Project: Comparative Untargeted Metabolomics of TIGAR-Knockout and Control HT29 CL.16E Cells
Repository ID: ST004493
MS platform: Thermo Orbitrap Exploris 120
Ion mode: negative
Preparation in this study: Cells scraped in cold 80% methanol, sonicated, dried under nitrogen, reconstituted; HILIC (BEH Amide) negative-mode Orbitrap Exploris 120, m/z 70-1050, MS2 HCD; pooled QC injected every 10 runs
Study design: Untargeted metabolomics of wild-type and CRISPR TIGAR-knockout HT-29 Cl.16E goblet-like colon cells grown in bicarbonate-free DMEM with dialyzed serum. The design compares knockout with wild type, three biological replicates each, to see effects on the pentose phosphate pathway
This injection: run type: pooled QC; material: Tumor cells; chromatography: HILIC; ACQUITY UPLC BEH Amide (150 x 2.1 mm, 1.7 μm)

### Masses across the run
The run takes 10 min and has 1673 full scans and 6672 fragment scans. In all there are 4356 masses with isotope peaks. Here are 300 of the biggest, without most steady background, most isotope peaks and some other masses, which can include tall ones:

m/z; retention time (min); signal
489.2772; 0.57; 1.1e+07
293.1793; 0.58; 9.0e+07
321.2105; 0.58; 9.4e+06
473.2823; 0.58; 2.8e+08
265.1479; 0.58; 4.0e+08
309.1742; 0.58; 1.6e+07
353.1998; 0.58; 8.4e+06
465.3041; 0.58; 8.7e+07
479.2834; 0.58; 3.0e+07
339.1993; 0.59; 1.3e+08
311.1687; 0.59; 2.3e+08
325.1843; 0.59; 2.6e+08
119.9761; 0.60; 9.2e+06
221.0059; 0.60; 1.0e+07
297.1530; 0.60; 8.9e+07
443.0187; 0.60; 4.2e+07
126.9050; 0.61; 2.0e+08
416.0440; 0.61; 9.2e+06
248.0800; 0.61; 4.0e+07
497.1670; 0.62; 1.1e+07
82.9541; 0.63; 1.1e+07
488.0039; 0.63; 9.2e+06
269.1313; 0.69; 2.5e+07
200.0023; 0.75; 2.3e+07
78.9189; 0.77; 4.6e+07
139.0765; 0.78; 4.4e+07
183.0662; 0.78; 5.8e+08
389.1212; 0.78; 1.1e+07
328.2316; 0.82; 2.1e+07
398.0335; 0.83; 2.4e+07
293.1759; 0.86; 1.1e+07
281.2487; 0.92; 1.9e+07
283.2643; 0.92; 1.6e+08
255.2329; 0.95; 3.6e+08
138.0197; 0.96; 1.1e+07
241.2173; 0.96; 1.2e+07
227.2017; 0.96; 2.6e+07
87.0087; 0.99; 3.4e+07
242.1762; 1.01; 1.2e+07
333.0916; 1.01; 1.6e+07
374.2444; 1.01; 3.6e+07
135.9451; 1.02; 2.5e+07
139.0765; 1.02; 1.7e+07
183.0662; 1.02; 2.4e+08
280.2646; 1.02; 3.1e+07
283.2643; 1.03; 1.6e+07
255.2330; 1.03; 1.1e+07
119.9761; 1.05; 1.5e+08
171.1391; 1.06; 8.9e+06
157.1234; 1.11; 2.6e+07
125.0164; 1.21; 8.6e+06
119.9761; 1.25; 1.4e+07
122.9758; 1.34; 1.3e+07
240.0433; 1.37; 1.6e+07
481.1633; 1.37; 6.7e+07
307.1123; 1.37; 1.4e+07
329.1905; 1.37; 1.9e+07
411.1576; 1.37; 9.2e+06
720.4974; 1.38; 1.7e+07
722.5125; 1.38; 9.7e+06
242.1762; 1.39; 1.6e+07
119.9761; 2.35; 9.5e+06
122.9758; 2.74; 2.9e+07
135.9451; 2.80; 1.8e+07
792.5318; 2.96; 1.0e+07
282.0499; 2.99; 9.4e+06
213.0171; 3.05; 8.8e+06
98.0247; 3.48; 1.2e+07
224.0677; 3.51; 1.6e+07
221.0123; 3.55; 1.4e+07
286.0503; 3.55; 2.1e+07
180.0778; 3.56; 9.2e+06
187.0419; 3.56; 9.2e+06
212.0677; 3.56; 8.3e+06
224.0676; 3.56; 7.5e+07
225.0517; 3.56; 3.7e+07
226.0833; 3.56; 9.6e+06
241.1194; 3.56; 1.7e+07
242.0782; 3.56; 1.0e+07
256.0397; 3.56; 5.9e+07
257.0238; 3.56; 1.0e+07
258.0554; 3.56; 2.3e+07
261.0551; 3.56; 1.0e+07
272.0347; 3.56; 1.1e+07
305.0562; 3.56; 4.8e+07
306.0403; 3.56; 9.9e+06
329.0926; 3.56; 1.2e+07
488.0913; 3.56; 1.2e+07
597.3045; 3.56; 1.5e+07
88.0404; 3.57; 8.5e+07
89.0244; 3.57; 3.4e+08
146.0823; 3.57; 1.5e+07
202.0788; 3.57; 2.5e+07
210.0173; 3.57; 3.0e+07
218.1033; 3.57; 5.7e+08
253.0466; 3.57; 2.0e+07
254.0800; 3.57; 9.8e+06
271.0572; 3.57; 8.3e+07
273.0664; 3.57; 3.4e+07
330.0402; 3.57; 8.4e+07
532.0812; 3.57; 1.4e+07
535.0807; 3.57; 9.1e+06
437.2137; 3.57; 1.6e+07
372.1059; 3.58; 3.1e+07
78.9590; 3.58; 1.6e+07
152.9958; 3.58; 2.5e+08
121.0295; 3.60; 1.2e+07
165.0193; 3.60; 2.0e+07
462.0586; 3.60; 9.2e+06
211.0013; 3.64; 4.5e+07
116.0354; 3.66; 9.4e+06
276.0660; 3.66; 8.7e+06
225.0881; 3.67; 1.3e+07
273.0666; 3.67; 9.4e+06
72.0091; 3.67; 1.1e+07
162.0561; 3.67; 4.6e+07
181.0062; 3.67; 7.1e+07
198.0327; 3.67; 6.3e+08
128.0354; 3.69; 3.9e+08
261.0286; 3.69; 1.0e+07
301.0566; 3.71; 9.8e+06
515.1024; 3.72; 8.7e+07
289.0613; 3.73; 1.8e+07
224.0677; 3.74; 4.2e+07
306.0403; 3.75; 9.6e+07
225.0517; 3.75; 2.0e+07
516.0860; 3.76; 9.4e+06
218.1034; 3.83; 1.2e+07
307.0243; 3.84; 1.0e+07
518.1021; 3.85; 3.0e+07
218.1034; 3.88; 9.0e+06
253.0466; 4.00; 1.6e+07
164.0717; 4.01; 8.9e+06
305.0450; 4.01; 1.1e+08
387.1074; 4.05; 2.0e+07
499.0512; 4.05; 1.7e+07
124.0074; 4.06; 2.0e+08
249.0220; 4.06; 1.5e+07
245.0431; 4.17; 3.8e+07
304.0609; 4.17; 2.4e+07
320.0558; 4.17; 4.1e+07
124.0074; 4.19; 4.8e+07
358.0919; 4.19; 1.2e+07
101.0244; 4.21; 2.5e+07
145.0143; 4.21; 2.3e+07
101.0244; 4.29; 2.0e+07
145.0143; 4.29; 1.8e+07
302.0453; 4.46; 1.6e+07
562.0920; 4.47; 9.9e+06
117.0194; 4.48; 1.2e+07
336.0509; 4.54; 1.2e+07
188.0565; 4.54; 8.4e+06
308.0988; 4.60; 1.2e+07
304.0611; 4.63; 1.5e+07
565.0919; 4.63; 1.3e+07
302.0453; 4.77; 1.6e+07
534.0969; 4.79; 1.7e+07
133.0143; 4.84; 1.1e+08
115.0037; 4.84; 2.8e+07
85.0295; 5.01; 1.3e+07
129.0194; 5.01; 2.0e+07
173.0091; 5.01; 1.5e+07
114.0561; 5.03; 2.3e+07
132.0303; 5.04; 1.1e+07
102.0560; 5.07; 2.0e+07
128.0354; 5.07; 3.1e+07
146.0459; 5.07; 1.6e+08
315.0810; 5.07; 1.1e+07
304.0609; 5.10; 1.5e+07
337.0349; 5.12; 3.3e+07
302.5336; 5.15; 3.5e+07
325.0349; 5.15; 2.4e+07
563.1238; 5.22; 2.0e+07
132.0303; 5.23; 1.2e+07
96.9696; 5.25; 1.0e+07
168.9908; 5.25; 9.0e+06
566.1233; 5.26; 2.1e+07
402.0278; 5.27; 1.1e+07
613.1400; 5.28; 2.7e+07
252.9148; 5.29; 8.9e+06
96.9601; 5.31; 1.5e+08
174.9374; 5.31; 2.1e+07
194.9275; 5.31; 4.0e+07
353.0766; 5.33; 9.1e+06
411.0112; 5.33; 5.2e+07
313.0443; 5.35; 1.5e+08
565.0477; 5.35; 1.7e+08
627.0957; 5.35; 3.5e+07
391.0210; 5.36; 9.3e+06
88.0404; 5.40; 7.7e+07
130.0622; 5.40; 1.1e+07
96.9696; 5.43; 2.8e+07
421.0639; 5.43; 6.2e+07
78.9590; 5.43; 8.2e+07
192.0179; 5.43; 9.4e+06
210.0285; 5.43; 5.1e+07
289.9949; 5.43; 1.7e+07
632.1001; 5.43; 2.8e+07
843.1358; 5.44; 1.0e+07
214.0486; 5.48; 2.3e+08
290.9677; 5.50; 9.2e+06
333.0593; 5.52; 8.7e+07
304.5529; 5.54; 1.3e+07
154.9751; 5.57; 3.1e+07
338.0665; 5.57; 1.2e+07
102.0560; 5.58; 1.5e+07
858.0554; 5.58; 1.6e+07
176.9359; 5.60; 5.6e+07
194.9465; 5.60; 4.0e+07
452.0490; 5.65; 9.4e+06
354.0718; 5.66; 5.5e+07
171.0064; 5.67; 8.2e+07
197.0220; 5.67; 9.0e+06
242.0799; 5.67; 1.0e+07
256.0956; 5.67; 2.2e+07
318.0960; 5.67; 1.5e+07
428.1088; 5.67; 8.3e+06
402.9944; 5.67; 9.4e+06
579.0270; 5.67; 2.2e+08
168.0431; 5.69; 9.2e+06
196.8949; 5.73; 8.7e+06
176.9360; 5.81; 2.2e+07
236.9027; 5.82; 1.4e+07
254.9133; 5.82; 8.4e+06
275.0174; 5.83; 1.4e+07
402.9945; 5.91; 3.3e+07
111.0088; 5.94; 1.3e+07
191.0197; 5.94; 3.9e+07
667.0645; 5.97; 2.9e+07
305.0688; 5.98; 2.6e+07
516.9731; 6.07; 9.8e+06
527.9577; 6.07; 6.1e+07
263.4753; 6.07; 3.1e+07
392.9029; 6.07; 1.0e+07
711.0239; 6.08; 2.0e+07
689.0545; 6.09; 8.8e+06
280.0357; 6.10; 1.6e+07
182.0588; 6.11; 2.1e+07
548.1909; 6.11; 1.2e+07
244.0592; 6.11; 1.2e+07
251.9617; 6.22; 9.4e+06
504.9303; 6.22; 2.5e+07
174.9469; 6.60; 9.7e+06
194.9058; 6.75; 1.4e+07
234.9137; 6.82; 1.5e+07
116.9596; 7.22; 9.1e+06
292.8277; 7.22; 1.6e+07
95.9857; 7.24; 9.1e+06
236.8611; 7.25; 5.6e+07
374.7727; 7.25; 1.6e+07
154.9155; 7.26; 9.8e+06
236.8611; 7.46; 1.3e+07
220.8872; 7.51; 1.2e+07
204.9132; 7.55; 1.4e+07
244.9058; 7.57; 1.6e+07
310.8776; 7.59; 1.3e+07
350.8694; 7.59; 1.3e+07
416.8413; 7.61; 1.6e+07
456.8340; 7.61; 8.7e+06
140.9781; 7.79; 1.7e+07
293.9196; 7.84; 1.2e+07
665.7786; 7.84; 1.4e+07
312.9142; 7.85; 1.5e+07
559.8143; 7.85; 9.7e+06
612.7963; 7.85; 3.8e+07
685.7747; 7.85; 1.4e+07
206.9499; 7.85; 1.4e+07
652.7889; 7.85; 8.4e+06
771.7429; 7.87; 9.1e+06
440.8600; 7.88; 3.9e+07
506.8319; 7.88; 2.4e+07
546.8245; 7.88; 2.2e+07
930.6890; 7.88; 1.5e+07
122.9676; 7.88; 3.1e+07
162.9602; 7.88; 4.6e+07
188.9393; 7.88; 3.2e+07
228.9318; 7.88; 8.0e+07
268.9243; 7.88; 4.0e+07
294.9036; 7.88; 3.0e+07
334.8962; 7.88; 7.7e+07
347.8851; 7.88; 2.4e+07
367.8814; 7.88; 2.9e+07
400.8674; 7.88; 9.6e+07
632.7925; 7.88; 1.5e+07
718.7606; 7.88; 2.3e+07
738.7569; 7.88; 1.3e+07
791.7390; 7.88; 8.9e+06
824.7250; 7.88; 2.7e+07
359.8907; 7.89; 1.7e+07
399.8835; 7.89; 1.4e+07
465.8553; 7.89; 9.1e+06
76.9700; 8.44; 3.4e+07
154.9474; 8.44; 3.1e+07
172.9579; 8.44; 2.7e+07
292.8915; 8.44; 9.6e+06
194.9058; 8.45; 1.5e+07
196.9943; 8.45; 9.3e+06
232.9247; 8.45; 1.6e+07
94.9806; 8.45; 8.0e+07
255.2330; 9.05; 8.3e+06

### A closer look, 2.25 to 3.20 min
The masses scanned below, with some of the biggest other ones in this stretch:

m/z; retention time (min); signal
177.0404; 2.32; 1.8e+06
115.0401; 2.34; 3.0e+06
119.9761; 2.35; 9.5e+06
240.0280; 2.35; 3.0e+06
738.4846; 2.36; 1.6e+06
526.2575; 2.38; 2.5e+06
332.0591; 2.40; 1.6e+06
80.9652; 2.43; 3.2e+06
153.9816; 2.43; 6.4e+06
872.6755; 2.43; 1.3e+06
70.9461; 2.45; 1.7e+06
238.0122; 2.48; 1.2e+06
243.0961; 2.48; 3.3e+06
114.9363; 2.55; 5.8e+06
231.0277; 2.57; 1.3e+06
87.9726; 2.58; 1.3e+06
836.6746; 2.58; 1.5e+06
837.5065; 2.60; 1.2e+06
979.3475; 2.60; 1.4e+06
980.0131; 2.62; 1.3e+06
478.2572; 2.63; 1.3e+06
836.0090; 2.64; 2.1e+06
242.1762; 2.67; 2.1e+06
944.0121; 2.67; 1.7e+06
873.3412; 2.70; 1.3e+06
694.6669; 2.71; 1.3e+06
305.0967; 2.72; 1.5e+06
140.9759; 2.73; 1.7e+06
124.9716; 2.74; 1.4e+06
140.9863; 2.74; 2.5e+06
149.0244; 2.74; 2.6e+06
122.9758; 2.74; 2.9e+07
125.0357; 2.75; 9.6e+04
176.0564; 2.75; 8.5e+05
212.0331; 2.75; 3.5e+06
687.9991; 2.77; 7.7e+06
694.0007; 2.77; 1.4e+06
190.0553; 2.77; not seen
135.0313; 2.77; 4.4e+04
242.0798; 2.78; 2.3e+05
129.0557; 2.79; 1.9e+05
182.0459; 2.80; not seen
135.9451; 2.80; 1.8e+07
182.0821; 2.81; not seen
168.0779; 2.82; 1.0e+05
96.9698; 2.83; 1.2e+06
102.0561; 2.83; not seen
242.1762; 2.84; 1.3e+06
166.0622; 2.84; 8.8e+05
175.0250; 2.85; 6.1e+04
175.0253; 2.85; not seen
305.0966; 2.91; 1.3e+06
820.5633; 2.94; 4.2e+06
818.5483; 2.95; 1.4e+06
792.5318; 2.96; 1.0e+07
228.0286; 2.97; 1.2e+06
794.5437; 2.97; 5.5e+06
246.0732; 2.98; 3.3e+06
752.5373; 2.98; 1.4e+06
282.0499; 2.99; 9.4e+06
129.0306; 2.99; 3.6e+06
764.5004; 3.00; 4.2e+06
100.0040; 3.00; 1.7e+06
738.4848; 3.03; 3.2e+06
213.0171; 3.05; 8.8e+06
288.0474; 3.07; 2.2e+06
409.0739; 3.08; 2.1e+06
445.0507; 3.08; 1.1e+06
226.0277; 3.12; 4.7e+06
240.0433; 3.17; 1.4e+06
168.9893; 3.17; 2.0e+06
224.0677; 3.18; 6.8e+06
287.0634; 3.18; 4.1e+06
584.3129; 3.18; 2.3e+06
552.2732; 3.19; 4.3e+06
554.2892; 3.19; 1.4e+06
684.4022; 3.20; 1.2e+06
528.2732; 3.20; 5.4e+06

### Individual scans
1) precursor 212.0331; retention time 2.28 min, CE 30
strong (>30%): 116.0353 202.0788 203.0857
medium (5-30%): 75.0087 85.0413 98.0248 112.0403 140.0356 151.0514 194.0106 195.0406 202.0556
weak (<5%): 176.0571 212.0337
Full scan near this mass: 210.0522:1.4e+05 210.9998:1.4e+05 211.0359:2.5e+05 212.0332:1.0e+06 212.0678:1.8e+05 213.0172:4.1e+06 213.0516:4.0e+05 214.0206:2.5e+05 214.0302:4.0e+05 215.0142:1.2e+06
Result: Ion formula probably C6H11ClNO5-. Some main peaks are unassigned, so the spectrum may be mixed.

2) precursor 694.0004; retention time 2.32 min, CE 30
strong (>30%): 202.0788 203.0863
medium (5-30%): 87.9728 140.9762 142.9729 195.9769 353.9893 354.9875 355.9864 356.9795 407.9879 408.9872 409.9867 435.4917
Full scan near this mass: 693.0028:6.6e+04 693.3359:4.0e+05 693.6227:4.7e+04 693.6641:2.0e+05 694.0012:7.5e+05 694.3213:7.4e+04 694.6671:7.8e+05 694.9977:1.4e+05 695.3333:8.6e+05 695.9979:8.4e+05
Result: Reads as inorganic or metal-containing ion. The spectrum may be mixed.

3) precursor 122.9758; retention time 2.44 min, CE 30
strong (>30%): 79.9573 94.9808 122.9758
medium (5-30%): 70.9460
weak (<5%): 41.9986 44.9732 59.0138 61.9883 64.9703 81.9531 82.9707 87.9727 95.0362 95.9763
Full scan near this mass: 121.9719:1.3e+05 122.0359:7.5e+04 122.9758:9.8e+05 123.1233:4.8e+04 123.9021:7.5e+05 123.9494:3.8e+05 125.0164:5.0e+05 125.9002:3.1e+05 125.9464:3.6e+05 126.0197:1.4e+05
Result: Ion C2H3O4S-, likely [M-H]- of C2H4O4S; structure open.
Possible structures for C2H4O4S [M-H]- (probability):
  Sulfoacetaldehyde, O=CCS(=O)(=O)O: 0.48
  oxirane-2-sulfonic acid, O=S(=O)(O)C1CO1: 0.04
  something else: 0.48
Annotated peaks:
  59.0138 C2H3O2- (loss of O2S)
  64.9703 HO2S- (loss of C2H2O2)
  94.9808 CH3O3S- (loss of CO)
  122.9758 C2H3O4S- (precursor)

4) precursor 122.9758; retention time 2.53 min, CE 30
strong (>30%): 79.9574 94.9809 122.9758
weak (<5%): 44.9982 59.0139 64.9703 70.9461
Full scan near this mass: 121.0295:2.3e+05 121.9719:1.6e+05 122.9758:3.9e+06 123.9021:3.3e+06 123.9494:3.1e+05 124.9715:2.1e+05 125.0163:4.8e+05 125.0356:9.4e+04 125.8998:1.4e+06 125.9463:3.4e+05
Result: Ion C2H3O4S-, likely [M-H]- of C2H4O4S; structure open.
Possible structures for C2H4O4S [M-H]- (probability):
  Sulfoacetaldehyde, O=CCS(=O)(=O)O: 0.48
  oxirane-2-sulfonic acid, O=S(=O)(O)C1CO1: 0.04
  something else: 0.48
Annotated peaks:
  64.9703 HO2S- (loss of C2H2O2)
  94.9809 CH3O3S- (loss of CO)
  122.9758 C2H3O4S- (precursor)

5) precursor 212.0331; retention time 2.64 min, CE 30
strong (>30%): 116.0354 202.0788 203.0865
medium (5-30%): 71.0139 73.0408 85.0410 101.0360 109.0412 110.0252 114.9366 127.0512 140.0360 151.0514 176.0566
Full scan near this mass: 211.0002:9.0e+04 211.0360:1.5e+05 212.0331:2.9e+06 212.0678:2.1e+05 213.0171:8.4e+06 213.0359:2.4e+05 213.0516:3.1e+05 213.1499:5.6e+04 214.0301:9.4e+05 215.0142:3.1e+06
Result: Ion formula probably C6H11ClNO5-.

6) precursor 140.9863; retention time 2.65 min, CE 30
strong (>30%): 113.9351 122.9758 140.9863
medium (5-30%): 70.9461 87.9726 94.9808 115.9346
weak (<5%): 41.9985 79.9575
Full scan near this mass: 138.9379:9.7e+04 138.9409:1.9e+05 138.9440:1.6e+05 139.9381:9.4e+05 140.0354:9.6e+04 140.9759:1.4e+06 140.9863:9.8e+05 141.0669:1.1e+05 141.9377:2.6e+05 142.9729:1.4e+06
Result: Ion formula probably C2H5O5S-. The spectrum may be mixed.
Annotated peaks:
  94.9808 CH3O3S- (loss of CH2O2)
  122.9758 C2H3O4S- (loss of H2O)
  140.9863 C2H5O5S- (precursor)

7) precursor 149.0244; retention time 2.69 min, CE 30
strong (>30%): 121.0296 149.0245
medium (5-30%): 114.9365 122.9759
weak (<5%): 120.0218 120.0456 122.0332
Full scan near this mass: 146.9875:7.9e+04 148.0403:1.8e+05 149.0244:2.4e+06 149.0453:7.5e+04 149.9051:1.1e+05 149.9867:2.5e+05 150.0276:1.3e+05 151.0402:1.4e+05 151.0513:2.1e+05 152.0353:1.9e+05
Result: Ion formula C8H5O3-; adduct and structure open.
Annotated peaks:
  121.0296 C7H5O2- (loss of CO)
  149.0245 C8H5O3- (precursor)

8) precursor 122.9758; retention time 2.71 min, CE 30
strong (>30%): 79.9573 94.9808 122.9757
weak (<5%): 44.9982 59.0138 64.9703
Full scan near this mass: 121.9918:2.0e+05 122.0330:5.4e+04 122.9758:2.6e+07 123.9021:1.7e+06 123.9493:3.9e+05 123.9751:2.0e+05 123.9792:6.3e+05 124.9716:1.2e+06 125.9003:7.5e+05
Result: Ion C2H3O4S-, likely [M-H]- of C2H4O4S; structure open.
Possible structures for C2H4O4S [M-H]- (probability):
  Sulfoacetaldehyde, O=CCS(=O)(=O)O: 0.48
  oxirane-2-sulfonic acid, O=S(=O)(O)C1CO1: 0.04
  something else: 0.48
Annotated peaks:
  64.9703 HO2S- (loss of C2H2O2)
  94.9808 CH3O3S- (loss of CO)
  122.9757 C2H3O4S- (precursor)

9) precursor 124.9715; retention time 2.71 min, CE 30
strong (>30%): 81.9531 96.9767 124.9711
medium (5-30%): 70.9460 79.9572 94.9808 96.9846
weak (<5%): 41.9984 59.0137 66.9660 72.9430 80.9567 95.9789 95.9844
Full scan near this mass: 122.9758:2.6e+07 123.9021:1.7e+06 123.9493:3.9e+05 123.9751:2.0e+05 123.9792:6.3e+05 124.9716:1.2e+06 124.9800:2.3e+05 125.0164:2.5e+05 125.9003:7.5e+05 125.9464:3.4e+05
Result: Reads as inorganic or metal-containing ion.

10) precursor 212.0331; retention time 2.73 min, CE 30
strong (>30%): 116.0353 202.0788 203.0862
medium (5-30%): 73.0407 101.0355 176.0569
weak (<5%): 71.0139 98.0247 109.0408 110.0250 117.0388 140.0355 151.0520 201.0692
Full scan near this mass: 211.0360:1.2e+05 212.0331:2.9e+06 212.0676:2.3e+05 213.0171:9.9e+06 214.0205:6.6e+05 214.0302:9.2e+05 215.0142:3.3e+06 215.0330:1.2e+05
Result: Ion formula probably C6H11ClNO5-. Some main peaks are unassigned, so the spectrum may be mixed.

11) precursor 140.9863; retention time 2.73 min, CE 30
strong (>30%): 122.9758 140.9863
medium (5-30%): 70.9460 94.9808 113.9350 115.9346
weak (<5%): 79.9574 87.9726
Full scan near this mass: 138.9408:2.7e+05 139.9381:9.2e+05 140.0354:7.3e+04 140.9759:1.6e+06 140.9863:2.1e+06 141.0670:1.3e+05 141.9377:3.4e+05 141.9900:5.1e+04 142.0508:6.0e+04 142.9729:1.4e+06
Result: Ion formula probably C2H5O5S-.
Annotated peaks:
  94.9808 CH3O3S- (loss of CH2O2)
  122.9758 C2H3O4S- (loss of H2O)
  140.9863 C2H5O5S- (precursor)

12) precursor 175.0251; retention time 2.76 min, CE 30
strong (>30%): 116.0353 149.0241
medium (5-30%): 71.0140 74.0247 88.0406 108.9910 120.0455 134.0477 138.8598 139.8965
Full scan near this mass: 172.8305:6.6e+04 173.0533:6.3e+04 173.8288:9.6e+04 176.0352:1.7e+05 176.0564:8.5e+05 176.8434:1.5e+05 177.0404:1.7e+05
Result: Small ions: 71.0140 C3H3O2-.

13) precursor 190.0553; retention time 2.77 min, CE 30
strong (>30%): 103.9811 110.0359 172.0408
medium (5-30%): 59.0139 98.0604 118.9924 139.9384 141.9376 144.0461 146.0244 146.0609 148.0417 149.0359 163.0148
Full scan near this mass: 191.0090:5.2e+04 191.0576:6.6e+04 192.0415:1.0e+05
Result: Small ions: 59.0139 C2H3O2-.

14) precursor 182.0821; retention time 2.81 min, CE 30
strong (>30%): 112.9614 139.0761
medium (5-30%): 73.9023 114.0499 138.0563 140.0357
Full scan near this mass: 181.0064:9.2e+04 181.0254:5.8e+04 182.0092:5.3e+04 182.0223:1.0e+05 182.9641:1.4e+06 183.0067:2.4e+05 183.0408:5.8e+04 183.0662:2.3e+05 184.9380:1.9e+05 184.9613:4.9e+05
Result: Ion formula probably C9H12NO3-.
Annotated peaks:
  138.0563 C7H8NO2- (loss of C2H4O)
  139.0761 C8H11O2- (loss of HNCO)
  140.0357 C6H6NO3- (loss of C3H6)

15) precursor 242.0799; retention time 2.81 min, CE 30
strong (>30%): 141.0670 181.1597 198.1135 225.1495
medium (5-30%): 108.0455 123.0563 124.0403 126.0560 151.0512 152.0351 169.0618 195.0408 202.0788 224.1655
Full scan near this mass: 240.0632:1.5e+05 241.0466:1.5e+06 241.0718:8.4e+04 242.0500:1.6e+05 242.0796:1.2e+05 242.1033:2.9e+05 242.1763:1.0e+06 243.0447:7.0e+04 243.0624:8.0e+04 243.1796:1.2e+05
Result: Small ions: 169.0618 C7H9N2O3-, 152.0351 C7H6NO3-, 141.0670 C6H9N2O2-, 126.0560 C6H8NO2-, 124.0403 C6H6NO2-, 123.0563 C6H7N2O-, 108.0455 C6H6NO-. The spectrum may be mixed.

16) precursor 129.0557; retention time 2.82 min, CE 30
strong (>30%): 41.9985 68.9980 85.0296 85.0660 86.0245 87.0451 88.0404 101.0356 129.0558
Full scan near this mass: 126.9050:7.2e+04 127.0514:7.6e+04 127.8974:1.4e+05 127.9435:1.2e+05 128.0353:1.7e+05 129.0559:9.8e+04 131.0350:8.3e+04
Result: Ion formula C6H9O3-; adduct and structure open.

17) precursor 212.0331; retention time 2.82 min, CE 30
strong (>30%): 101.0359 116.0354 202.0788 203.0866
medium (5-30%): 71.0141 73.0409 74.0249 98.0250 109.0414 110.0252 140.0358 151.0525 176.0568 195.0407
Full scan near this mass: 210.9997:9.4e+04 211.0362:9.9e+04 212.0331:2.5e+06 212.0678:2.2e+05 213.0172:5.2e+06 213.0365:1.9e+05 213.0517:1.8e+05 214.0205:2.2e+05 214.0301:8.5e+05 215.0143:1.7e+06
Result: Ion formula probably C6H11ClNO5-. Some main peaks are unassigned, so the spectrum may be mixed.

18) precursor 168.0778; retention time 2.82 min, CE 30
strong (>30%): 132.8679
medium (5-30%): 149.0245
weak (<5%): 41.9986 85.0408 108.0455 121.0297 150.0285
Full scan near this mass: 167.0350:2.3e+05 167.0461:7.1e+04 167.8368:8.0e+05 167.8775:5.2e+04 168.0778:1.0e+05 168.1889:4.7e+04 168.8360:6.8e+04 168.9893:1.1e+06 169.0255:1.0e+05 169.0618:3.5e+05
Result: Ion C7H10N3O2-, likely [M-H]- of C7H11N3O2; structure open. Some main peaks are unassigned, so the spectrum may be mixed. The spectrum may be mixed.

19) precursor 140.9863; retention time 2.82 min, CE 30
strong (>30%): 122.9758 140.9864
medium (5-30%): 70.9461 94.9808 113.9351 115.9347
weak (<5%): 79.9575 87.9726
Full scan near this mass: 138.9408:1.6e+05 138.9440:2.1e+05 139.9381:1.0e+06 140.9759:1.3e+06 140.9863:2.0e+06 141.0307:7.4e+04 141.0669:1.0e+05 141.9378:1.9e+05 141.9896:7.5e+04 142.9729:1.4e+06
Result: Ion formula probably C2H5O5S-.
Annotated peaks:
  94.9808 CH3O3S- (loss of CH2O2)
  122.9758 C2H3O4S- (loss of H2O)
  140.9864 C2H5O5S- (precursor)

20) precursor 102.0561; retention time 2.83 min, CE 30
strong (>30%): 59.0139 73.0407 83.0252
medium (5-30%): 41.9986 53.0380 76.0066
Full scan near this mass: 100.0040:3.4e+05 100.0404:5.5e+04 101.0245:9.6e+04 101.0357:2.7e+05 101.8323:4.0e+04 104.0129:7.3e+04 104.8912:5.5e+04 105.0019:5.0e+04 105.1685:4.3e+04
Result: Ion C4H8NO2-, likely [M-H]- of C4H9NO2; structure open. Some main peaks are unassigned, so the spectrum may be mixed.

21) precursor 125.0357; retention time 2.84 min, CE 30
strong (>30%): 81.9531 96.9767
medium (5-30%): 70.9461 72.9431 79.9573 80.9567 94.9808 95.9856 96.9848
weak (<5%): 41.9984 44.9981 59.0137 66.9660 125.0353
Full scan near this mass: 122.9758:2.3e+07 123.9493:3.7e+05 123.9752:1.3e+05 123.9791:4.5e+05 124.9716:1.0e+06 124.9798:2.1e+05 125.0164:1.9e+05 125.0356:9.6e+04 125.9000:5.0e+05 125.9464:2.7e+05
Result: Ion formula probably C5H5N2O2-. The spectrum may be mixed.

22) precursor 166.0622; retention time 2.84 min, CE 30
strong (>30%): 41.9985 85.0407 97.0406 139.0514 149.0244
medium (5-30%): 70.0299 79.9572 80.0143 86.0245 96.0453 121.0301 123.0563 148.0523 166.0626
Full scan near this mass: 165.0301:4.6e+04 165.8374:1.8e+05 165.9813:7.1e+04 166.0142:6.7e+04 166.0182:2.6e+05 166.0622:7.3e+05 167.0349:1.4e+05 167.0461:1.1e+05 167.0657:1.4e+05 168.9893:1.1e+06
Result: Ion C7H8N3O2-, likely [M-H]- of C7H9N3O2; structure open.
Annotated peaks:
  41.9985 CNO-
  70.0299 C3H4NO- (loss of C4H4N2O)
  80.0143 C4H2NO- (loss of C3H6N2O)
  85.0407 C3H5N2O- (loss of C4H3NO)
  86.0245 C3H4NO2- (loss of C4H4N2)
  96.0453 C5H6NO- (loss of C2H2N2O)
  97.0406 C4H5N2O- (loss of C3H3NO)
  123.0563 C6H7N2O- (loss of HNCO)
  139.0514 C6H7N2O2- (loss of HCN)
  148.0523 C7H6N3O- (loss of H2O)
  166.0626 C7H8N3O2- (precursor)

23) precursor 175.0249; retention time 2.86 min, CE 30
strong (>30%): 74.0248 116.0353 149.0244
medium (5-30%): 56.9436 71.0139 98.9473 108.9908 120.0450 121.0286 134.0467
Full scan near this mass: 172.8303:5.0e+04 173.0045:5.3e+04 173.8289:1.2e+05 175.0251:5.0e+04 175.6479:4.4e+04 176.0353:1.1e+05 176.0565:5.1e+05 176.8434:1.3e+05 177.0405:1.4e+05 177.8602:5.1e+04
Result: Ion formula probably C6H7O6-. Another ion of the same compound would help confirm this. Some main peaks are unassigned, so the spectrum may be mixed.

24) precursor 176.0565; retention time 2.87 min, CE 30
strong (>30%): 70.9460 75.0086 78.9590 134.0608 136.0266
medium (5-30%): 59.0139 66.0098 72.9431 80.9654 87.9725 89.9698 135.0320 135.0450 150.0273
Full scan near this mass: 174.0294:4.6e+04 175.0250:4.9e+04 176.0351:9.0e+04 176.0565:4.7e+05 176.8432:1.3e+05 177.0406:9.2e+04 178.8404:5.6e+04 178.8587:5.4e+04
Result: This mass peaks at the same time as that of scan 1, which has this ion among its fragments, so it may be a piece formed before the scan. Without that clue: Ion formula probably C6H10NO5-. Some main peaks are unassigned, so the spectrum may be mixed.

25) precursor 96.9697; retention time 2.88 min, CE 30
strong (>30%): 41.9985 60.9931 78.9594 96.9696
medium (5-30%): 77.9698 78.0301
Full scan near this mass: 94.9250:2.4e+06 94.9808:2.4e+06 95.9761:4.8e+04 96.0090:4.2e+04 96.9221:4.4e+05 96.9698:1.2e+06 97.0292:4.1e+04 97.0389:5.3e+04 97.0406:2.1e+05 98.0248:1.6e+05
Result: Ion CH2ClO3-, likely [M-H]- of CH3ClO3; structure open.
Possible structures (probability):
  chloromethanetriol, OC(O)(O)Cl as [M-H]-: 0.41
  Carbonic acid, O=C(O)O as [M+Cl]-: 0.13
  something else: 0.46
Annotated peaks:
  60.9931 CHO3- (loss of HCl)
  78.9594 CClO2- (loss of H2O)
  96.9696 CH2ClO3- (precursor)

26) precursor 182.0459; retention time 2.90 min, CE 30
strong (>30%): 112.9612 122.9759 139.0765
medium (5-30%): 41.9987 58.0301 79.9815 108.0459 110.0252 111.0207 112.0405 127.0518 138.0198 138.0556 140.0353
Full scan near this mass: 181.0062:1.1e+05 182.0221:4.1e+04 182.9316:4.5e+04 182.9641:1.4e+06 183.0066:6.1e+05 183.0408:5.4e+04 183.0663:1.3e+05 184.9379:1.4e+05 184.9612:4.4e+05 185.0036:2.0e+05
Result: Ion formula probably C8H8NO4-. Another ion of the same compound would help confirm this. Some main peaks are unassigned, so the spectrum may be mixed.

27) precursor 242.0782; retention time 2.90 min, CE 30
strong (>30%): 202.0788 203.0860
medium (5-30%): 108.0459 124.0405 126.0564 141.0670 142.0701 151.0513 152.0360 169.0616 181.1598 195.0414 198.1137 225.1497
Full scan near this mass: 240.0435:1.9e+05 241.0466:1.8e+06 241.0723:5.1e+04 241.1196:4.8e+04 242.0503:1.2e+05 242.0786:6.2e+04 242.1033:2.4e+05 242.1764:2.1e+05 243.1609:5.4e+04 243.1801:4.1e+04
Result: Ion formula probably C9H12N3O5-. Some main peaks are unassigned, so the spectrum may be mixed. The spectrum may be mixed.

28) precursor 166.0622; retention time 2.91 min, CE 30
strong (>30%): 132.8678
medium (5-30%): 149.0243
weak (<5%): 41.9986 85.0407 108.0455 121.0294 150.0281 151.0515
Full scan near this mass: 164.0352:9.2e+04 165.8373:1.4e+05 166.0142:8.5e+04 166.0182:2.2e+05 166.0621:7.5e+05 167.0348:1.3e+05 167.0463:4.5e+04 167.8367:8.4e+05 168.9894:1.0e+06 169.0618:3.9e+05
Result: Ion formula C7H8N3O2-; adduct and structure open. This scan alone may not settle the call. Some main peaks are unassigned, so the spectrum may be mixed.

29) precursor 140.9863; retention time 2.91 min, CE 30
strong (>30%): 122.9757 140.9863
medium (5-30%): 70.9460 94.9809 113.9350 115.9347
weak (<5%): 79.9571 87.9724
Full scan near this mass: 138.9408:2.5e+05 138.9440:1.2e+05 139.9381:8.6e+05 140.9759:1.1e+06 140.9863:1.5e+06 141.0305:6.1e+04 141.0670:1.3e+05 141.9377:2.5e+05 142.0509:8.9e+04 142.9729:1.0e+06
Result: Ion formula probably C2H5O5S-.
Annotated peaks:
  94.9809 CH3O3S- (loss of CH2O2)
  122.9757 C2H3O4S- (loss of H2O)
  140.9863 C2H5O5S- (precursor)

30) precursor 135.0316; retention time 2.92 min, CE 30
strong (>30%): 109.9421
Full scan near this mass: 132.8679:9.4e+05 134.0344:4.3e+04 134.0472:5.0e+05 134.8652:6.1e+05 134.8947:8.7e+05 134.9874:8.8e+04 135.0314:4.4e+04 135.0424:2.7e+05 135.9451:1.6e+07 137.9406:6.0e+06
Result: Ion formula probably C5H3N4O-. Some main peaks are unassigned, so the spectrum may be mixed. The spectrum may be mixed.

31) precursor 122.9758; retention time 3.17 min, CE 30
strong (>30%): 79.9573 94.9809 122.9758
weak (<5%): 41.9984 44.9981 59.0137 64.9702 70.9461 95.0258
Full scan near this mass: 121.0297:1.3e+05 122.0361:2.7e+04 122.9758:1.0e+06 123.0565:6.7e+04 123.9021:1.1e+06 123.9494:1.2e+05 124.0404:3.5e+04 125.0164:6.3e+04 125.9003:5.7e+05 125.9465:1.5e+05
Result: Ion formula C2H3O4S-; adduct and structure open.
Annotated peaks:
  64.9702 HO2S- (loss of C2H2O2)
  94.9809 CH3O3S- (loss of CO)
  122.9758 C2H3O4S- (precursor)

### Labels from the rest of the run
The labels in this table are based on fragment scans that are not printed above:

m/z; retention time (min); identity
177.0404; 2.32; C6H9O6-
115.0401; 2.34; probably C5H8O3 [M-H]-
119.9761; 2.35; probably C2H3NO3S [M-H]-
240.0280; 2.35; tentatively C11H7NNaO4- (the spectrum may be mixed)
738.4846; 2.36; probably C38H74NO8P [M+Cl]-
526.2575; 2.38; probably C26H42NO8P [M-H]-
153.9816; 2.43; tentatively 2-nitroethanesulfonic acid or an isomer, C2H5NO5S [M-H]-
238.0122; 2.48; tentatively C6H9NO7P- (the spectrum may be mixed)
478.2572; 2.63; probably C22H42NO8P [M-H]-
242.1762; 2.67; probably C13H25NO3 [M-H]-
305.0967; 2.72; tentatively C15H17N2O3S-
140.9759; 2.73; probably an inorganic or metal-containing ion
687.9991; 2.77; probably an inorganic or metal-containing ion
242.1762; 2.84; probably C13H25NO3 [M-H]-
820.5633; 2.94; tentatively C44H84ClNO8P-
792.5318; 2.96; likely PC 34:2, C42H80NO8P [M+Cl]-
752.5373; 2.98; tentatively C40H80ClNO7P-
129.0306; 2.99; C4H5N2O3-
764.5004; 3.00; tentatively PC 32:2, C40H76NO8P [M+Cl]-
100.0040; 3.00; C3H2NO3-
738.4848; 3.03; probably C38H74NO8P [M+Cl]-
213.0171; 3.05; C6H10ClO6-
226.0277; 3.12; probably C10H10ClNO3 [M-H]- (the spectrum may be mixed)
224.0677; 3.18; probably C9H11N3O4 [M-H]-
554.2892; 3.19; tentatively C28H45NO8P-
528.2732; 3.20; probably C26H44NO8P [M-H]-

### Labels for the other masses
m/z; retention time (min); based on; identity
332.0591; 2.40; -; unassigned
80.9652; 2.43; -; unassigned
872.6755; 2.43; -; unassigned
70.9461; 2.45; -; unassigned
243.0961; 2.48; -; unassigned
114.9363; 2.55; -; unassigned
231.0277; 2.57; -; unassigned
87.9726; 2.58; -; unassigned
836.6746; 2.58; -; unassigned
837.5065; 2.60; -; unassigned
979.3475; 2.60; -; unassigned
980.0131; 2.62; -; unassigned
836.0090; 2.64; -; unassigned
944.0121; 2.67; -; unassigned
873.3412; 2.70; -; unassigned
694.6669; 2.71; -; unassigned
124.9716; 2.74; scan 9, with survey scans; probably an isotope peak of 122.9758
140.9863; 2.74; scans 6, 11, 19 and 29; tentatively C2H5O5S- (the spectrum may be mixed)
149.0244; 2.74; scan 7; C8H5O3-
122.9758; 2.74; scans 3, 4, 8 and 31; probably C2H4O4S [M-H]-
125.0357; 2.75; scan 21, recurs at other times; tentatively C5H5N2O2- (the spectrum may be mixed) (perhaps background, or a peak's tail)
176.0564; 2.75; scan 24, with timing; C6H10NO5-, probably an in-source fragment of the molecule that gives 212.0331 (tentatively C6H11ClNO5-)
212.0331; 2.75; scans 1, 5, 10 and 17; tentatively C6H11ClNO5- (the spectrum may be mixed)
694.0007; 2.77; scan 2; probably an inorganic or metal-containing ion
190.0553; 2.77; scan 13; unassigned
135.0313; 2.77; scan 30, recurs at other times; tentatively C5H3N4O- (the spectrum may be mixed) (perhaps background, or a peak's tail)
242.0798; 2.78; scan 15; unassigned
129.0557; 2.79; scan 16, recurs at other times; probably C6H9O3- (perhaps background, or a peak's tail)
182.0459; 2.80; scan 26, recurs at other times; tentatively C8H8NO4- (the spectrum may be mixed) (not in the survey scan, so doubtful) (perhaps background, or a peak's tail)
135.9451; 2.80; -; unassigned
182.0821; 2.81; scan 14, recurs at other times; tentatively C9H12NO3- (not in the survey scan, so doubtful) (perhaps background, or a peak's tail)
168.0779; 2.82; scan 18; probably C7H11N3O2 [M-H]- (the spectrum may be mixed)
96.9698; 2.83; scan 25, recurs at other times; probably CH3ClO3 [M-H]- (perhaps background, or a peak's tail)
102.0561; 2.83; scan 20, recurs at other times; probably C4H9NO2 [M-H]- (the spectrum may be mixed) (not in the survey scan, so doubtful) (perhaps background, or a peak's tail)
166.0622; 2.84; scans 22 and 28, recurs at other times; probably C7H9N3O2 [M-H]- (perhaps background, or a peak's tail)
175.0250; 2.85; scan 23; tentatively C6H7O6- (the spectrum may be mixed)
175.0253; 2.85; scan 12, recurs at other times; unassigned (perhaps background, or a peak's tail)
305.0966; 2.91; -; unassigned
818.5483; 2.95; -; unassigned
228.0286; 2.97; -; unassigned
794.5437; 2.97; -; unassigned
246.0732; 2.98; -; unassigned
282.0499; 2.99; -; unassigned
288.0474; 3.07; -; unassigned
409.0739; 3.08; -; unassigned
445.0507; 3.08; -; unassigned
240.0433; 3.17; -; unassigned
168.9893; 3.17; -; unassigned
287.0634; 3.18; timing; probably [M+NO3]- of the molecule that gives 224.0677 (C9H11N3O4)
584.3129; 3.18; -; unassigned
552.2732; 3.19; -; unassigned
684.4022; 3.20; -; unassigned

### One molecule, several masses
- At 3.18 min, 2 masses probably come from one molecule, C9H11N3O4: 224.0677 [M-H]- and 287.0634 [M+NO3]-.